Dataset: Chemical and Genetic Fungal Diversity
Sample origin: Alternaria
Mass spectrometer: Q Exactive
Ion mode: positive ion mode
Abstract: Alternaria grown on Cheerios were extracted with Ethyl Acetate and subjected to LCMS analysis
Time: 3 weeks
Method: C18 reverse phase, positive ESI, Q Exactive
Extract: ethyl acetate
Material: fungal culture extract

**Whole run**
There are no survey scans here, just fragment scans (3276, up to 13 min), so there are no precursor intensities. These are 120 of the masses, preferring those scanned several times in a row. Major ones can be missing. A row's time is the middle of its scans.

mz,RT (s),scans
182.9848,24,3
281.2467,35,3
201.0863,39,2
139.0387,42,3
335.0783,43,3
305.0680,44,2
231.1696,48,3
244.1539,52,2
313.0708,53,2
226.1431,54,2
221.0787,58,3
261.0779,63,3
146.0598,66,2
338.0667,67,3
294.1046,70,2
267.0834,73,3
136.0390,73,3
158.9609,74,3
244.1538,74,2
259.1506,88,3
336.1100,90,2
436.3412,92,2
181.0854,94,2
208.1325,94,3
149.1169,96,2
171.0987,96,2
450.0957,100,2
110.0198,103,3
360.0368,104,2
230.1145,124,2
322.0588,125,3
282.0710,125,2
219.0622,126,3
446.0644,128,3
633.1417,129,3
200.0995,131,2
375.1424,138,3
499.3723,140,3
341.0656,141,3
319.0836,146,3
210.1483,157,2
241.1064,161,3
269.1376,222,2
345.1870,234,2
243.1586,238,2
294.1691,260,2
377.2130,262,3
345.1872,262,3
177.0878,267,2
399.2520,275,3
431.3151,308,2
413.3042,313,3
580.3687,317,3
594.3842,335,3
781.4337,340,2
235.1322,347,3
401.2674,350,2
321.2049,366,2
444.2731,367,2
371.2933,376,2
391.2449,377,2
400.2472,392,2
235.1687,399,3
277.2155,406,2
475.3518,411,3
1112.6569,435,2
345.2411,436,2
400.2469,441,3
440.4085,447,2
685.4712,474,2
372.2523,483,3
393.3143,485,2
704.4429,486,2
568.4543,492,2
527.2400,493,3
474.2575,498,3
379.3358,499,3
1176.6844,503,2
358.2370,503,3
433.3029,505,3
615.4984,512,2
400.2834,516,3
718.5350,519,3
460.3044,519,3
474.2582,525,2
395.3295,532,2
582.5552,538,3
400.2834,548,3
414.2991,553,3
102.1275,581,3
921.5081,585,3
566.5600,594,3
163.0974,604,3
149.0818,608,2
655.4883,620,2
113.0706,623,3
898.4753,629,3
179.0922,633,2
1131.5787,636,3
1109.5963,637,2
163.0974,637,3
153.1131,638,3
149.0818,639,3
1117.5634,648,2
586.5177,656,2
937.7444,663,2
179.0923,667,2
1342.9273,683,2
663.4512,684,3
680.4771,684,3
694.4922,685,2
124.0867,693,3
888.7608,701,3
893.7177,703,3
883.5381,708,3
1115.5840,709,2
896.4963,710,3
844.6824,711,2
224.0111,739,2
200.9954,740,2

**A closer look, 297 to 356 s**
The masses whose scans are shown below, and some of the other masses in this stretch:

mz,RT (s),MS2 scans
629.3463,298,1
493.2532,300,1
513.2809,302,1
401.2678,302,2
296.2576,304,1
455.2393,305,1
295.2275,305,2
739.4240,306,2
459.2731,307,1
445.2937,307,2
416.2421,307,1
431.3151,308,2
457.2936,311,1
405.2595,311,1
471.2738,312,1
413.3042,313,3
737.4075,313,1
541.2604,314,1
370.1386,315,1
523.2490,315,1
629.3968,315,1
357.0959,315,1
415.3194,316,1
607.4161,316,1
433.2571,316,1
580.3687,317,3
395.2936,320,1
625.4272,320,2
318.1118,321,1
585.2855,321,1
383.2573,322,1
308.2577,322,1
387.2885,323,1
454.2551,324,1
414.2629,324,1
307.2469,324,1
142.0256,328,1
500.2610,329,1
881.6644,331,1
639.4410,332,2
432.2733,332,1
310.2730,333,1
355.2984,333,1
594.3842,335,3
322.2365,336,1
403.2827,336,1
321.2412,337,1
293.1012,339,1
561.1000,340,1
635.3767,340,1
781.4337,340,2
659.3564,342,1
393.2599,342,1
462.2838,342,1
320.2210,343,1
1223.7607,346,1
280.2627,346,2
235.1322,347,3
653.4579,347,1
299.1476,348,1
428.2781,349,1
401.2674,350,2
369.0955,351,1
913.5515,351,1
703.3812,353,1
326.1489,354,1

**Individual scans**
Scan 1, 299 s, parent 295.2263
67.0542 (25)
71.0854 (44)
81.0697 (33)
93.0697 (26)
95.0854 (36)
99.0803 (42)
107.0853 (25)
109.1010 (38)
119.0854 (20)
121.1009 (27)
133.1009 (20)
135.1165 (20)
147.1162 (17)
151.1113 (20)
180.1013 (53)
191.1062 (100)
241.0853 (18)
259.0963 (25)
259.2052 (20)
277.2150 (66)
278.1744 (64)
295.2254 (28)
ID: C18H31O3+; most likely C18H30O3 as [M+H]+. No structure assigned. Estimated probability 0.80.
Annotated peaks: 67.0542 = C5H7+; 71.0854 = C5H11+; 81.0697 = C6H9+; 93.0697 = C7H9+; 95.0854 = C7H11+; 99.0803 = C6H11O+; 107.0853 = C8H11+; 109.1010 = C8H13+; 119.0854 = C9H11+; 121.1009 = C9H13+; 133.1009 = C10H13+; 135.1165 = C10H15+; 147.1162 = C11H15+; 151.1113 = C10H15O+; 259.2052 = C18H27O+ (loss of 2 H2O); 277.2150 = C18H29O2+ (loss of H2O); 295.2254 = C18H31O3+ (precursor)

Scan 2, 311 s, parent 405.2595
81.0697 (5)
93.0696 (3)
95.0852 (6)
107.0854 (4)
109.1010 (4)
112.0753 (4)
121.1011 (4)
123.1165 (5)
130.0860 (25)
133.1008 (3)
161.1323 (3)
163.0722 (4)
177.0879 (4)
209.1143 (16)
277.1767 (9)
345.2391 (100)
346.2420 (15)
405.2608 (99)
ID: C22H38NaO5+; most likely C22H38O5 as [M+Na]+. No structure assigned. Estimated probability 0.92. Class: Prenol lipids.
Annotated peaks: 81.0697 = C6H9+; 95.0852 = C7H11+; 107.0854 = C8H11+; 109.1010 = C8H13+; 121.1011 = C9H13+; 123.1165 = C9H15+; 177.0879 = C9H14NaO2+; 209.1143 = C10H18NaO3+; 277.1767 = C15H26NaO3+; 345.2391 = C20H34NaO3+ (loss of C2H4O2); 405.2608 = C22H38NaO5+ (precursor)

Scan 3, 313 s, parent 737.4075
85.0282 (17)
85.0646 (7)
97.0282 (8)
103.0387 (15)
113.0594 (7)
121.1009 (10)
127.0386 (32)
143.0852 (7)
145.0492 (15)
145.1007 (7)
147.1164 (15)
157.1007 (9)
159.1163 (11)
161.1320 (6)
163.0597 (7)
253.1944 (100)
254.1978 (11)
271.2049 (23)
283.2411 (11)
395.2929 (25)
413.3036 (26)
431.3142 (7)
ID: The ion is C39H61O13+. Estimated probability 0.98. Class: Steroids and steroid derivatives.
Annotated peaks: 85.0282 = C4H5O2+; 85.0646 = C5H9O+; 97.0282 = C5H5O2+; 103.0387 = C4H7O3+; 113.0594 = C6H9O2+; 121.1009 = C9H13+; 127.0386 = C6H7O3+; 143.0852 = C11H11+; 145.0492 = C6H9O4+; 145.1007 = C11H13+; 147.1164 = C11H15+; 157.1007 = C12H13+; 159.1163 = C12H15+; 161.1320 = C12H17+; 163.0597 = C6H11O5+; 253.1944 = C19H25+; 271.2049 = C19H27O+; 283.2411 = C21H31+; 395.2929 = C27H39O2+; 413.3036 = C27H41O3+; 431.3142 = C27H43O4+

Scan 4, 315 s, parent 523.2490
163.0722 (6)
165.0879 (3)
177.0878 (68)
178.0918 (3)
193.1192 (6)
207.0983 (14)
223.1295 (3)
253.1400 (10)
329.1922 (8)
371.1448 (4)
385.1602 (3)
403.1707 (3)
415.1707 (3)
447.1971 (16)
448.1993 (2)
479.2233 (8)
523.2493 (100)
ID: Precursor ion composition C23H35N6O8+; no structure assigned.
Annotated peaks: 163.0722 = C6H7N6+; 165.0879 = C6H9N6+; 177.0878 = C7H9N6+; 193.1192 = C8H13N6+; 207.0983 = C8H11N6O+; 253.1400 = C10H17N6O2+; 371.1448 = C16H23N2O8+; 385.1602 = C17H25N2O8+; 403.1707 = C18H23N6O5+; 447.1971 = C20H27N6O6+ (loss of C3H8O2); 479.2233 = C21H31N6O7+ (loss of C2H4O); 523.2493 = C23H35N6O8+ (precursor)

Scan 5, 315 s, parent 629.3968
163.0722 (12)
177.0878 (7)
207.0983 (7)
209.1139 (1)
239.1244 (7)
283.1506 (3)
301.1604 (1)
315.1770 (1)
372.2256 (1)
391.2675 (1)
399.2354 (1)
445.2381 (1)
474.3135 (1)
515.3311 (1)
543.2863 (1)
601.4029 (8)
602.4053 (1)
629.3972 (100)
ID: C31H54N6NaO6+; most likely C31H54N6O6 as [M+Na]+. No structure assigned. Another ion of the same compound would help confirm this. Estimated probability 0.92.
Annotated peaks: 372.2256 = C19H31N3NaO3+; 391.2675 = C19H36N4NaO3+; 601.4029 = C30H54N6NaO5+ (loss of CO); 629.3972 = C31H54N6NaO6+ (precursor)

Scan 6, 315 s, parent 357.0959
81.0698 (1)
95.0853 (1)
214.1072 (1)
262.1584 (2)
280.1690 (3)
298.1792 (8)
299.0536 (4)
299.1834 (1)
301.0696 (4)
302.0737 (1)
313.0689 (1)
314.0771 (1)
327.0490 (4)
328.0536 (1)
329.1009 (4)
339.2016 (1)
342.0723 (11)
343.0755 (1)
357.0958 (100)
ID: C19H17O7+; most likely C19H16O7 as [M+H]+. No structure assigned. Estimated probability 0.88.
Annotated peaks: 81.0698 = C6H9+; 95.0853 = C7H11+; 299.0536 = C16H11O6+ (loss of C3H6O); 301.0696 = C16H13O6+ (loss of C3H4O); 313.0689 = C17H13O6+ (loss of C2H4O); 314.0771 = C17H14O6+•; 327.0490 = C17H11O7+ (loss of C2H6); 329.1009 = C18H17O6+ (loss of CO); 342.0723 = C18H14O7+•; 357.0958 = C19H17O7+ (precursor)
Possible structures for C19H16O7 [M+H]+ (probability): 5-Methoxydihydrosterigmatocystin, COc1ccc(O)c2c(=O)c3c(OC)cc4c(c3oc12)C1CCOC1O4, p=18%; 11-hydroxy-O-methyldihydrosterigmatocystin, COc1ccc(O)c2oc3c4c(cc(OC)c3c(=O)c12)OC1OCCC41, p=5%; none of these, p=77%

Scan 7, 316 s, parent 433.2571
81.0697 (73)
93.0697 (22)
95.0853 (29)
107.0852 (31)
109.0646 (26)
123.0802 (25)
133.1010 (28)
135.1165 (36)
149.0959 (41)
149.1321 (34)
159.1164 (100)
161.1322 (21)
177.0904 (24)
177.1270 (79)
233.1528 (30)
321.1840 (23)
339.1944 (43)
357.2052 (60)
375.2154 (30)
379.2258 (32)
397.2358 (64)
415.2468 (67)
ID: The ion is C25H37O6+. Estimated probability 1.00.
Annotated peaks: 81.0697 = C6H9+; 93.0697 = C7H9+; 95.0853 = C7H11+; 107.0852 = C8H11+; 109.0646 = C7H9O+; 123.0802 = C8H11O+; 133.1010 = C10H13+; 135.1165 = C10H15+; 149.0959 = C10H13O+; 149.1321 = C11H17+; 159.1164 = C12H15+; 161.1322 = C12H17+; 177.0904 = C11H13O2+; 177.1270 = C12H17O+; 233.1528 = C15H21O2+; 321.1840 = C22H25O2+; 339.1944 = C22H27O3+; 357.2052 = C22H29O4+ (loss of C3H8O2); 375.2154 = C22H31O5+ (loss of C3H6O); 379.2258 = C25H31O3+ (loss of 3 H2O); 397.2358 = C25H33O4+ (loss of 2 H2O); 415.2468 = C25H35O5+ (loss of H2O)

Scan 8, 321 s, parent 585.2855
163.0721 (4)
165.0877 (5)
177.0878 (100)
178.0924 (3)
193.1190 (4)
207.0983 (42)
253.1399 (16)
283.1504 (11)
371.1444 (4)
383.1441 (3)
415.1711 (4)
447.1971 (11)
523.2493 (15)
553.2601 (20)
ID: Losses from the precursor: CH4O to 553.2601. No formula scored well. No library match.

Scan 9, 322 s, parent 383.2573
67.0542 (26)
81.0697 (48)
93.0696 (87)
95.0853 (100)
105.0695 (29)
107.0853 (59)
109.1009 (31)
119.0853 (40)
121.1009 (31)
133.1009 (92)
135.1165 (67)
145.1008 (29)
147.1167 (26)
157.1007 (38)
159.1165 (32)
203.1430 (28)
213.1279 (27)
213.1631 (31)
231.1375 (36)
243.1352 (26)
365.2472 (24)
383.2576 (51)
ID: The ion is C25H35O3+. Estimated probability 1.00.
Annotated peaks: 67.0542 = C5H7+; 81.0697 = C6H9+; 93.0696 = C7H9+; 95.0853 = C7H11+; 105.0695 = C8H9+; 107.0853 = C8H11+; 109.1009 = C8H13+; 119.0853 = C9H11+; 121.1009 = C9H13+; 133.1009 = C10H13+; 135.1165 = C10H15+; 145.1008 = C11H13+; 147.1167 = C11H15+; 157.1007 = C12H13+; 159.1165 = C12H15+; 203.1430 = C14H19O+; 213.1631 = C16H21+; 231.1375 = C15H19O2+; 365.2472 = C25H33O2+ (loss of H2O); 383.2576 = C25H35O3+ (precursor)

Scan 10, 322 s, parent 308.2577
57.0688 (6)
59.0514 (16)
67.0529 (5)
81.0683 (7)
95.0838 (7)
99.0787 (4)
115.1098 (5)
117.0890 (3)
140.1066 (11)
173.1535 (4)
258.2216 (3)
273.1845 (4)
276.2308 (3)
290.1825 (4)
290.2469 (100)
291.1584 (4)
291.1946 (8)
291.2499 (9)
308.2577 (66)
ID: Ion formula probably C19H34NO2+. May be an in-source fragment. Estimated probability 0.85.
Annotated peaks: 57.0688 = C4H9+; 140.1066 = C8H14NO+; 290.2469 = C19H32NO+ (loss of H2O); 308.2577 = C19H34NO2+ (precursor)

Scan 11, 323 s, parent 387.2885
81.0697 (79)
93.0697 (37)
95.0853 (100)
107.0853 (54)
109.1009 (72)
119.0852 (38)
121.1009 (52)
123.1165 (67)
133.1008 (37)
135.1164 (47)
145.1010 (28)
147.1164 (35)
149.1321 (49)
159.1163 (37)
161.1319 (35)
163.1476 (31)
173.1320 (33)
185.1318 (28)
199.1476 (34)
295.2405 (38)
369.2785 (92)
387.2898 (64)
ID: The ion is C25H39O3+. Estimated probability 1.00. Class: Prenol lipids.
Annotated peaks: 81.0697 = C6H9+; 93.0697 = C7H9+; 95.0853 = C7H11+; 107.0853 = C8H11+; 109.1009 = C8H13+; 119.0852 = C9H11+; 121.1009 = C9H13+; 123.1165 = C9H15+; 133.1008 = C10H13+; 135.1164 = C10H15+; 145.1010 = C11H13+; 147.1164 = C11H15+; 149.1321 = C11H17+; 159.1163 = C12H15+; 161.1319 = C12H17+; 163.1476 = C12H19+; 173.1320 = C13H17+; 185.1318 = C14H17+; 199.1476 = C15H19+; 295.2405 = C22H31+ (loss of C3H8O3); 369.2785 = C25H37O2+ (loss of H2O); 387.2898 = C25H39O3+ (precursor)

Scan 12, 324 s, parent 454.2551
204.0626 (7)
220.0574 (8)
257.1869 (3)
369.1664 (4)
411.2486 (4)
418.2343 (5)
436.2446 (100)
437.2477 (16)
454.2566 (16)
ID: C25H37NNaO5+; most likely C25H37NO5 as [M+Na]+. No structure assigned. Estimated probability 0.96.
Annotated peaks: 204.0626 = C9H11NNaO3+; 220.0574 = C9H11NNaO4+; 369.1664 = C20H26NaO5+ (loss of C5H11N); 436.2446 = C25H35NNaO4+ (loss of H2O); 454.2566 = C25H37NNaO5+ (precursor)

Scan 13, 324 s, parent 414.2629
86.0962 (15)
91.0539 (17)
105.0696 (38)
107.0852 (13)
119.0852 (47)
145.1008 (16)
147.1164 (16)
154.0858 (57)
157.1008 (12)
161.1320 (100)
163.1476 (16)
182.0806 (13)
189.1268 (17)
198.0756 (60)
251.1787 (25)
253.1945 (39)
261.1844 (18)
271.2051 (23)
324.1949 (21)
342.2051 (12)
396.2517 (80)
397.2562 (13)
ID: C25H36NO4+; most likely C25H35NO4 as [M+H]+. No structure assigned. Estimated probability 0.94.
Annotated peaks: 86.0962 = C5H12N+; 91.0539 = C7H7+; 105.0696 = C8H9+; 107.0852 = C8H11+; 119.0852 = C9H11+; 145.1008 = C11H13+; 147.1164 = C11H15+; 154.0858 = C8H12NO2+; 157.1008 = C12H13+; 161.1320 = C12H17+; 163.1476 = C12H19+; 182.0806 = C9H12NO3+; 189.1268 = C13H17O+; 198.0756 = C9H12NO4+; 251.1787 = C19H23+; 253.1945 = C19H25+; 261.1844 = C17H25O2+; 271.2051 = C19H27O+; 324.1949 = C21H26NO2+ (loss of C4H10O2); 342.2051 = C21H28NO3+ (loss of C4H8O); 396.2517 = C25H34NO3+ (loss of H2O)

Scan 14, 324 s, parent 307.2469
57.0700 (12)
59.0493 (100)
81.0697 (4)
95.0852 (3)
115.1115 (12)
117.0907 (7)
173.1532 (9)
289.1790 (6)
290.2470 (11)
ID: C16H35O5+; most likely C16H34O5 as [M+H]+. No structure assigned. Estimated probability 0.95. Class: Organooxygen compounds.
Annotated peaks: 57.0700 = C4H9+; 59.0493 = C3H7O+; 115.1115 = C7H15O+; 117.0907 = C6H13O2+; 173.1532 = C10H21O2+

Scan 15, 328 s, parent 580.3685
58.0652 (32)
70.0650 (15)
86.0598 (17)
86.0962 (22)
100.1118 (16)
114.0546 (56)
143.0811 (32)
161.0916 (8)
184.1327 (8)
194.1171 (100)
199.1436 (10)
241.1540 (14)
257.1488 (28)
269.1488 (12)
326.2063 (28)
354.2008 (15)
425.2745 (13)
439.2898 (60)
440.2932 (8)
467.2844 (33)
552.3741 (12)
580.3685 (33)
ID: The ion is C29H50N5O7+. Estimated probability 1.00. Class: Peptidomimetics.
Annotated peaks: 58.0652 = C3H8N+; 70.0650 = C4H8N+; 86.0598 = C4H8NO+; 86.0962 = C5H12N+; 100.1118 = C6H14N+; 114.0546 = C5H8NO2+; 143.0811 = C6H11N2O2+; 161.0916 = C6H13N2O3+; 184.1327 = C10H18NO2+; 194.1171 = C11H16NO2+; 199.1436 = C10H19N2O2+; 241.1540 = C12H21N2O3+; 257.1488 = C12H21N2O4+; 269.1488 = C13H21N2O4+; 326.2063 = C16H28N3O4+; 354.2008 = C17H28N3O5+; 425.2745 = C21H37N4O5+; 439.2898 = C22H39N4O5+; 467.2844 = C23H39N4O6+; 552.3741 = C28H50N5O6+ (loss of CO); 580.3685 = C29H50N5O7+ (precursor)

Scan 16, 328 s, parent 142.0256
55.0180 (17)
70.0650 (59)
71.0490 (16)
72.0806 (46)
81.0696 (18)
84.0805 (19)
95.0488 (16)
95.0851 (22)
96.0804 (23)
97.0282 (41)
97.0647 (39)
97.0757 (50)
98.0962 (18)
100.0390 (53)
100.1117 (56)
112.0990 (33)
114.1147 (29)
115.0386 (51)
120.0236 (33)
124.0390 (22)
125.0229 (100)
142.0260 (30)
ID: Fragments with one fitting formula: 125.0229 C6H5O3+, 97.0282 C5H5O2+. No formula scored well. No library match.

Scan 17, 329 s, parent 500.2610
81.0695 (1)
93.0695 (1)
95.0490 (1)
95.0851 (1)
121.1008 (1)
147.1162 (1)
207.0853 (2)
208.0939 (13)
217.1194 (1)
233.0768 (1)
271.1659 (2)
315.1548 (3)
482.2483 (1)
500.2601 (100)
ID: C26H39NNaO7+; most likely C26H39NO7 as [M+Na]+. No structure assigned. Estimated probability 0.95.
Annotated peaks: 81.0695 = C6H9+; 93.0695 = C7H9+; 95.0490 = C6H7O+; 95.0851 = C7H11+; 121.1008 = C9H13+; 147.1162 = C11H15+; 207.0853 = C8H15O6+; 208.0939 = C9H15NNaO3+; 217.1194 = C12H18NaO2+; 271.1659 = C16H24NaO2+; 315.1548 = C17H24NaO4+; 482.2483 = C26H37NNaO6+ (loss of H2O); 500.2601 = C26H39NNaO7+ (precursor)

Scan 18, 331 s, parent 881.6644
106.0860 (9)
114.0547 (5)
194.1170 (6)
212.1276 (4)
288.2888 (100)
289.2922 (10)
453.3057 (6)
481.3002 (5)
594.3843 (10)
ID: Fragments with one fitting formula: 114.0547 C5H8NO2+, 106.0860 C4H12NO2+. No formula scored well. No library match.

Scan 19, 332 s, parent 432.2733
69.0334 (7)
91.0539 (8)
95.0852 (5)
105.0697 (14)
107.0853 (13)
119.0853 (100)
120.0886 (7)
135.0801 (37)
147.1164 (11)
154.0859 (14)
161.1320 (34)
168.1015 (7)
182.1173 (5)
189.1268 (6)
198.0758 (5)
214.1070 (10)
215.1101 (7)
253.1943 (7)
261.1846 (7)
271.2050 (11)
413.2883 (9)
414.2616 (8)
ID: C25H38NO5+; most likely C25H37NO5 as [M+H]+. No structure assigned. Estimated probability 0.94.
Annotated peaks: 69.0334 = C4H5O+; 91.0539 = C7H7+; 95.0852 = C7H11+; 105.0697 = C8H9+; 107.0853 = C8H11+; 119.0853 = C9H11+; 135.0801 = C9H11O+; 147.1164 = C11H15+; 154.0859 = C8H12NO2+; 161.1320 = C12H17+; 168.1015 = C9H14NO2+; 182.1173 = C10H16NO2+; 189.1268 = C13H17O+; 198.0758 = C9H12NO4+; 214.1070 = C10H16NO4+; 253.1943 = C19H25+; 261.1846 = C17H25O2+; 271.2050 = C19H27O+; 414.2616 = C25H36NO4+ (loss of H2O)

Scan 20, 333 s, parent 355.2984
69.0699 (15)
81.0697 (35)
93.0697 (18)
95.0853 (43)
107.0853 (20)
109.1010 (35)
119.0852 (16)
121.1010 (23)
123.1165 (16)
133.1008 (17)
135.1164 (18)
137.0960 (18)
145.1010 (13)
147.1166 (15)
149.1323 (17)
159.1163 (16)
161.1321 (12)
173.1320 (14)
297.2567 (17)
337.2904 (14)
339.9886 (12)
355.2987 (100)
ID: The ion is C25H39O+. Estimated probability 1.00.
Annotated peaks: 69.0699 = C5H9+; 81.0697 = C6H9+; 93.0697 = C7H9+; 95.0853 = C7H11+; 107.0853 = C8H11+; 109.1010 = C8H13+; 119.0852 = C9H11+; 121.1010 = C9H13+; 123.1165 = C9H15+; 133.1008 = C10H13+; 135.1164 = C10H15+; 137.0960 = C9H13O+; 145.1010 = C11H13+; 147.1166 = C11H15+; 149.1323 = C11H17+; 159.1163 = C12H15+; 161.1321 = C12H17+; 173.1320 = C13H17+; 297.2567 = C22H33+ (loss of C3H6O); 355.2987 = C25H39O+ (precursor)

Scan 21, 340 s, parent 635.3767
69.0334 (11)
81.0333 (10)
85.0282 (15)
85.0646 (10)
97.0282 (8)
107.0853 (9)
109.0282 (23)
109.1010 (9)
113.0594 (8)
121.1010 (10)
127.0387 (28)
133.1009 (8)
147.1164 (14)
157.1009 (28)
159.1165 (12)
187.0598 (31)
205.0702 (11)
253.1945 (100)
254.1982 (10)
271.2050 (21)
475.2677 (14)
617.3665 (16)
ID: C35H55O10+; most likely C35H54O10 as [M+H]+. No structure assigned. Estimated probability 0.98. Class: Steroids and steroid derivatives.
Annotated peaks: 69.0334 = C4H5O+; 81.0333 = C5H5O+; 85.0282 = C4H5O2+; 85.0646 = C5H9O+; 97.0282 = C5H5O2+; 107.0853 = C8H11+; 109.0282 = C6H5O2+; 109.1010 = C8H13+; 113.0594 = C6H9O2+; 121.1010 = C9H13+; 127.0387 = C6H7O3+; 133.1009 = C10H13+; 147.1164 = C11H15+; 157.1009 = C12H13+; 159.1165 = C12H15+; 187.0598 = C8H11O5+; 205.0702 = C8H13O6+; 253.1945 = C19H25+; 271.2050 = C19H27O+; 475.2677 = C27H39O7+; 617.3665 = C35H53O9+ (loss of H2O)

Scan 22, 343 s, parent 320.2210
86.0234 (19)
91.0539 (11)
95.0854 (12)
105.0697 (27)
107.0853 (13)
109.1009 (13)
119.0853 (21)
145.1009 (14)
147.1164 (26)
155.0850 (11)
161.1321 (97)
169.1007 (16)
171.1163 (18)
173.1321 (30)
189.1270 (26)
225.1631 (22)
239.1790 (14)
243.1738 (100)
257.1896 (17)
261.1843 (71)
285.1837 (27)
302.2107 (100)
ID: The ion is C19H30NO3+. Estimated probability 0.99.
Annotated peaks: 86.0234 = C3H4NO2+; 91.0539 = C7H7+; 95.0854 = C7H11+; 105.0697 = C8H9+; 107.0853 = C8H11+; 109.1009 = C8H13+; 119.0853 = C9H11+; 145.1009 = C11H13+; 147.1164 = C11H15+; 155.0850 = C12H11+; 161.1321 = C12H17+; 169.1007 = C13H13+; 171.1163 = C13H15+; 173.1321 = C13H17+; 189.1270 = C13H17O+; 225.1631 = C17H21+; 239.1790 = C18H23+; 243.1738 = C17H23O+ (loss of C2H7NO2); 257.1896 = C18H25O+ (loss of CH5NO2); 261.1843 = C17H25O2+ (loss of C2H5NO); 285.1837 = C19H25O2+ (loss of H2O + NH3); 302.2107 = C19H28NO2+ (loss of H2O)

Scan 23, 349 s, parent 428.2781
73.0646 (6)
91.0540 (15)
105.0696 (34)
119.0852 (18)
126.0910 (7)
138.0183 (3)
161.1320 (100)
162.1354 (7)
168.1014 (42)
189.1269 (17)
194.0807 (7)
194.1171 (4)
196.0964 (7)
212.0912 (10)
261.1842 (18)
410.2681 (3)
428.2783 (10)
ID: The ion is C26H38NO4+. Estimated probability 0.98.
Annotated peaks: 73.0646 = C4H9O+; 91.0540 = C7H7+; 105.0696 = C8H9+; 119.0852 = C9H11+; 126.0910 = C7H12NO+; 161.1320 = C12H17+; 168.1014 = C9H14NO2+; 189.1269 = C13H17O+; 194.0807 = C10H12NO3+; 196.0964 = C10H14NO3+; 212.0912 = C10H14NO4+; 261.1842 = C17H25O2+; 428.2783 = C26H38NO4+ (precursor)

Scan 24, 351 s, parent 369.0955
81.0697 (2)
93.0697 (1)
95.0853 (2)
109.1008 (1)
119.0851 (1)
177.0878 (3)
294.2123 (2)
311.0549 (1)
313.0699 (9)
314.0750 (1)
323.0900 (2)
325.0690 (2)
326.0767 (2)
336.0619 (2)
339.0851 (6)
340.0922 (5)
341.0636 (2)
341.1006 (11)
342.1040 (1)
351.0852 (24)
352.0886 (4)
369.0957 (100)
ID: The ion is C20H17O7+. Estimated probability 1.00. Class: Anthracenes.
Annotated peaks: 81.0697 = C6H9+; 93.0697 = C7H9+; 119.0851 = C9H11+; 311.0549 = C17H11O6+ (loss of C3H6O); 313.0699 = C17H13O6+ (loss of C3H4O); 323.0900 = C19H15O5+ (loss of CH2O2); 325.0690 = C18H13O6+ (loss of C2H4O); 339.0851 = C19H15O6+ (loss of CH2O); 340.0922 = C19H16O6+•; 341.0636 = C18H13O7+ (loss of C2H4); 341.1006 = C19H17O6+ (loss of CO); 351.0852 = C20H15O6+ (loss of H2O); 369.0957 = C20H17O7+ (precursor)

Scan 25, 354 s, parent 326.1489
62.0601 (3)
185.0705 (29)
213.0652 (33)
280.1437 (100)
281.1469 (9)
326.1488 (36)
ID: C18H20N3O3+; most likely C18H19N3O3 as [M+H]+. No structure assigned. Estimated probability 1.00.
Annotated peaks: 185.0705 = C11H9N2O+; 213.0652 = C12H9N2O2+; 280.1437 = C17H18N3O+ (loss of CH2O2); 326.1488 = C18H20N3O3+ (precursor)
Possible structures for C18H19N3O3 [M+H]+ (probability): CCC(C)C(NC(=O)c1cc2c(cn1)[nH]c1ccccc12)C(=O)O, p=5%; CC(C)CC(NC(=O)c1nccc2c1[nH]c1ccccc12)C(=O)O (in silico), p=4%; CC(C)CC(NC(=O)c1cc2c(cn1)[nH]c1ccccc12)C(=O)O, p=3%; none of these, p=88%

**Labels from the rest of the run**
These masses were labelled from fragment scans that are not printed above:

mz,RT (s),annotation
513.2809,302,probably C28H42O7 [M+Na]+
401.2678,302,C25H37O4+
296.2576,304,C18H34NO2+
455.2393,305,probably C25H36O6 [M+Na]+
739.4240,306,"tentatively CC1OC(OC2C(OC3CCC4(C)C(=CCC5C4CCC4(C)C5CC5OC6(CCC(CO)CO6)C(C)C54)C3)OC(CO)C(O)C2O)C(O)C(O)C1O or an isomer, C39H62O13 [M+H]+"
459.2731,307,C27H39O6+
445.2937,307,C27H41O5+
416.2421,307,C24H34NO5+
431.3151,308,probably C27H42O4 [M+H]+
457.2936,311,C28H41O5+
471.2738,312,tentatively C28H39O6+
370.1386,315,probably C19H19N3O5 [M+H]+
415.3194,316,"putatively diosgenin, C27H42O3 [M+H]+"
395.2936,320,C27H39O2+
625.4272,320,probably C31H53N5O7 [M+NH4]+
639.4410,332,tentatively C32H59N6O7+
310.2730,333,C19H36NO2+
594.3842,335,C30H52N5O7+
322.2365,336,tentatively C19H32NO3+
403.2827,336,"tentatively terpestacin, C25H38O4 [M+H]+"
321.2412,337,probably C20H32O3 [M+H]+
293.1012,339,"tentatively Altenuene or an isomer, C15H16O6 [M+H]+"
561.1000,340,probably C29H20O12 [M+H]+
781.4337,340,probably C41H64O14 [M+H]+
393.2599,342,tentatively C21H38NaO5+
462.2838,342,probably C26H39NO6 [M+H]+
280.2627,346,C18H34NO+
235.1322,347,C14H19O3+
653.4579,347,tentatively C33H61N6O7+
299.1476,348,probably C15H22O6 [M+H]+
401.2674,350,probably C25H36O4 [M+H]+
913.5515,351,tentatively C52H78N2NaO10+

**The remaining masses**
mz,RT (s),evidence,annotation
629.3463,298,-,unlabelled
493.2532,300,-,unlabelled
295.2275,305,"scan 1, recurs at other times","probably C18H30O3 [M+H]+ (perhaps background, or a peak's tail)"
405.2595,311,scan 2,probably C22H38O5 [M+Na]+
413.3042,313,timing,probably [M+H-H2O]+ of the molecule that gives 431.3151 (C27H42O4)
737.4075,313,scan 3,C39H61O13+
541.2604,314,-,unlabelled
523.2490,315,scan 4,C23H35N6O8+
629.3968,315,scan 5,probably C31H54N6O6 [M+Na]+
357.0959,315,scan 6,probably C19H16O7 [M+H]+
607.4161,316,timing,probably [M+H]+ of the molecule that gives 629.3968 (C31H54N6O6)
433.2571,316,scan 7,C25H37O6+
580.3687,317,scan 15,C29H50N5O7+
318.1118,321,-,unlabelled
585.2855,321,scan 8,unlabelled
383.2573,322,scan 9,C25H35O3+
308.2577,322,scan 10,tentatively C19H34NO2+
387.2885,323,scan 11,C25H39O3+
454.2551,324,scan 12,probably C25H37NO5 [M+Na]+
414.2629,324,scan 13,probably C25H35NO4 [M+H]+
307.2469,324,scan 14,probably C16H34O5 [M+H]+
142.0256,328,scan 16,unlabelled
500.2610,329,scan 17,probably C26H39NO7 [M+Na]+
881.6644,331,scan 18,unlabelled
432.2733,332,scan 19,probably C25H37NO5 [M+H]+
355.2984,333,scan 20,C25H39O+
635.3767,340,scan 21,probably C35H54O10 [M+H]+
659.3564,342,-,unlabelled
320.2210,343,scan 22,C19H30NO3+
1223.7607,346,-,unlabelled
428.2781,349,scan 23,C26H38NO4+
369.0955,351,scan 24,C20H17O7+
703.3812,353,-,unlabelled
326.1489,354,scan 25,probably C18H19N3O3 [M+H]+

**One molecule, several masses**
- At 308 s, 2 masses probably come from one molecule, C27H42O4: 431.3151 [M+H]+ and 413.3042 [M+H-H2O]+.
- At 315 s, 2 masses probably come from one molecule, C31H54N6O6: 629.3968 [M+Na]+ and 607.4161 [M+H]+.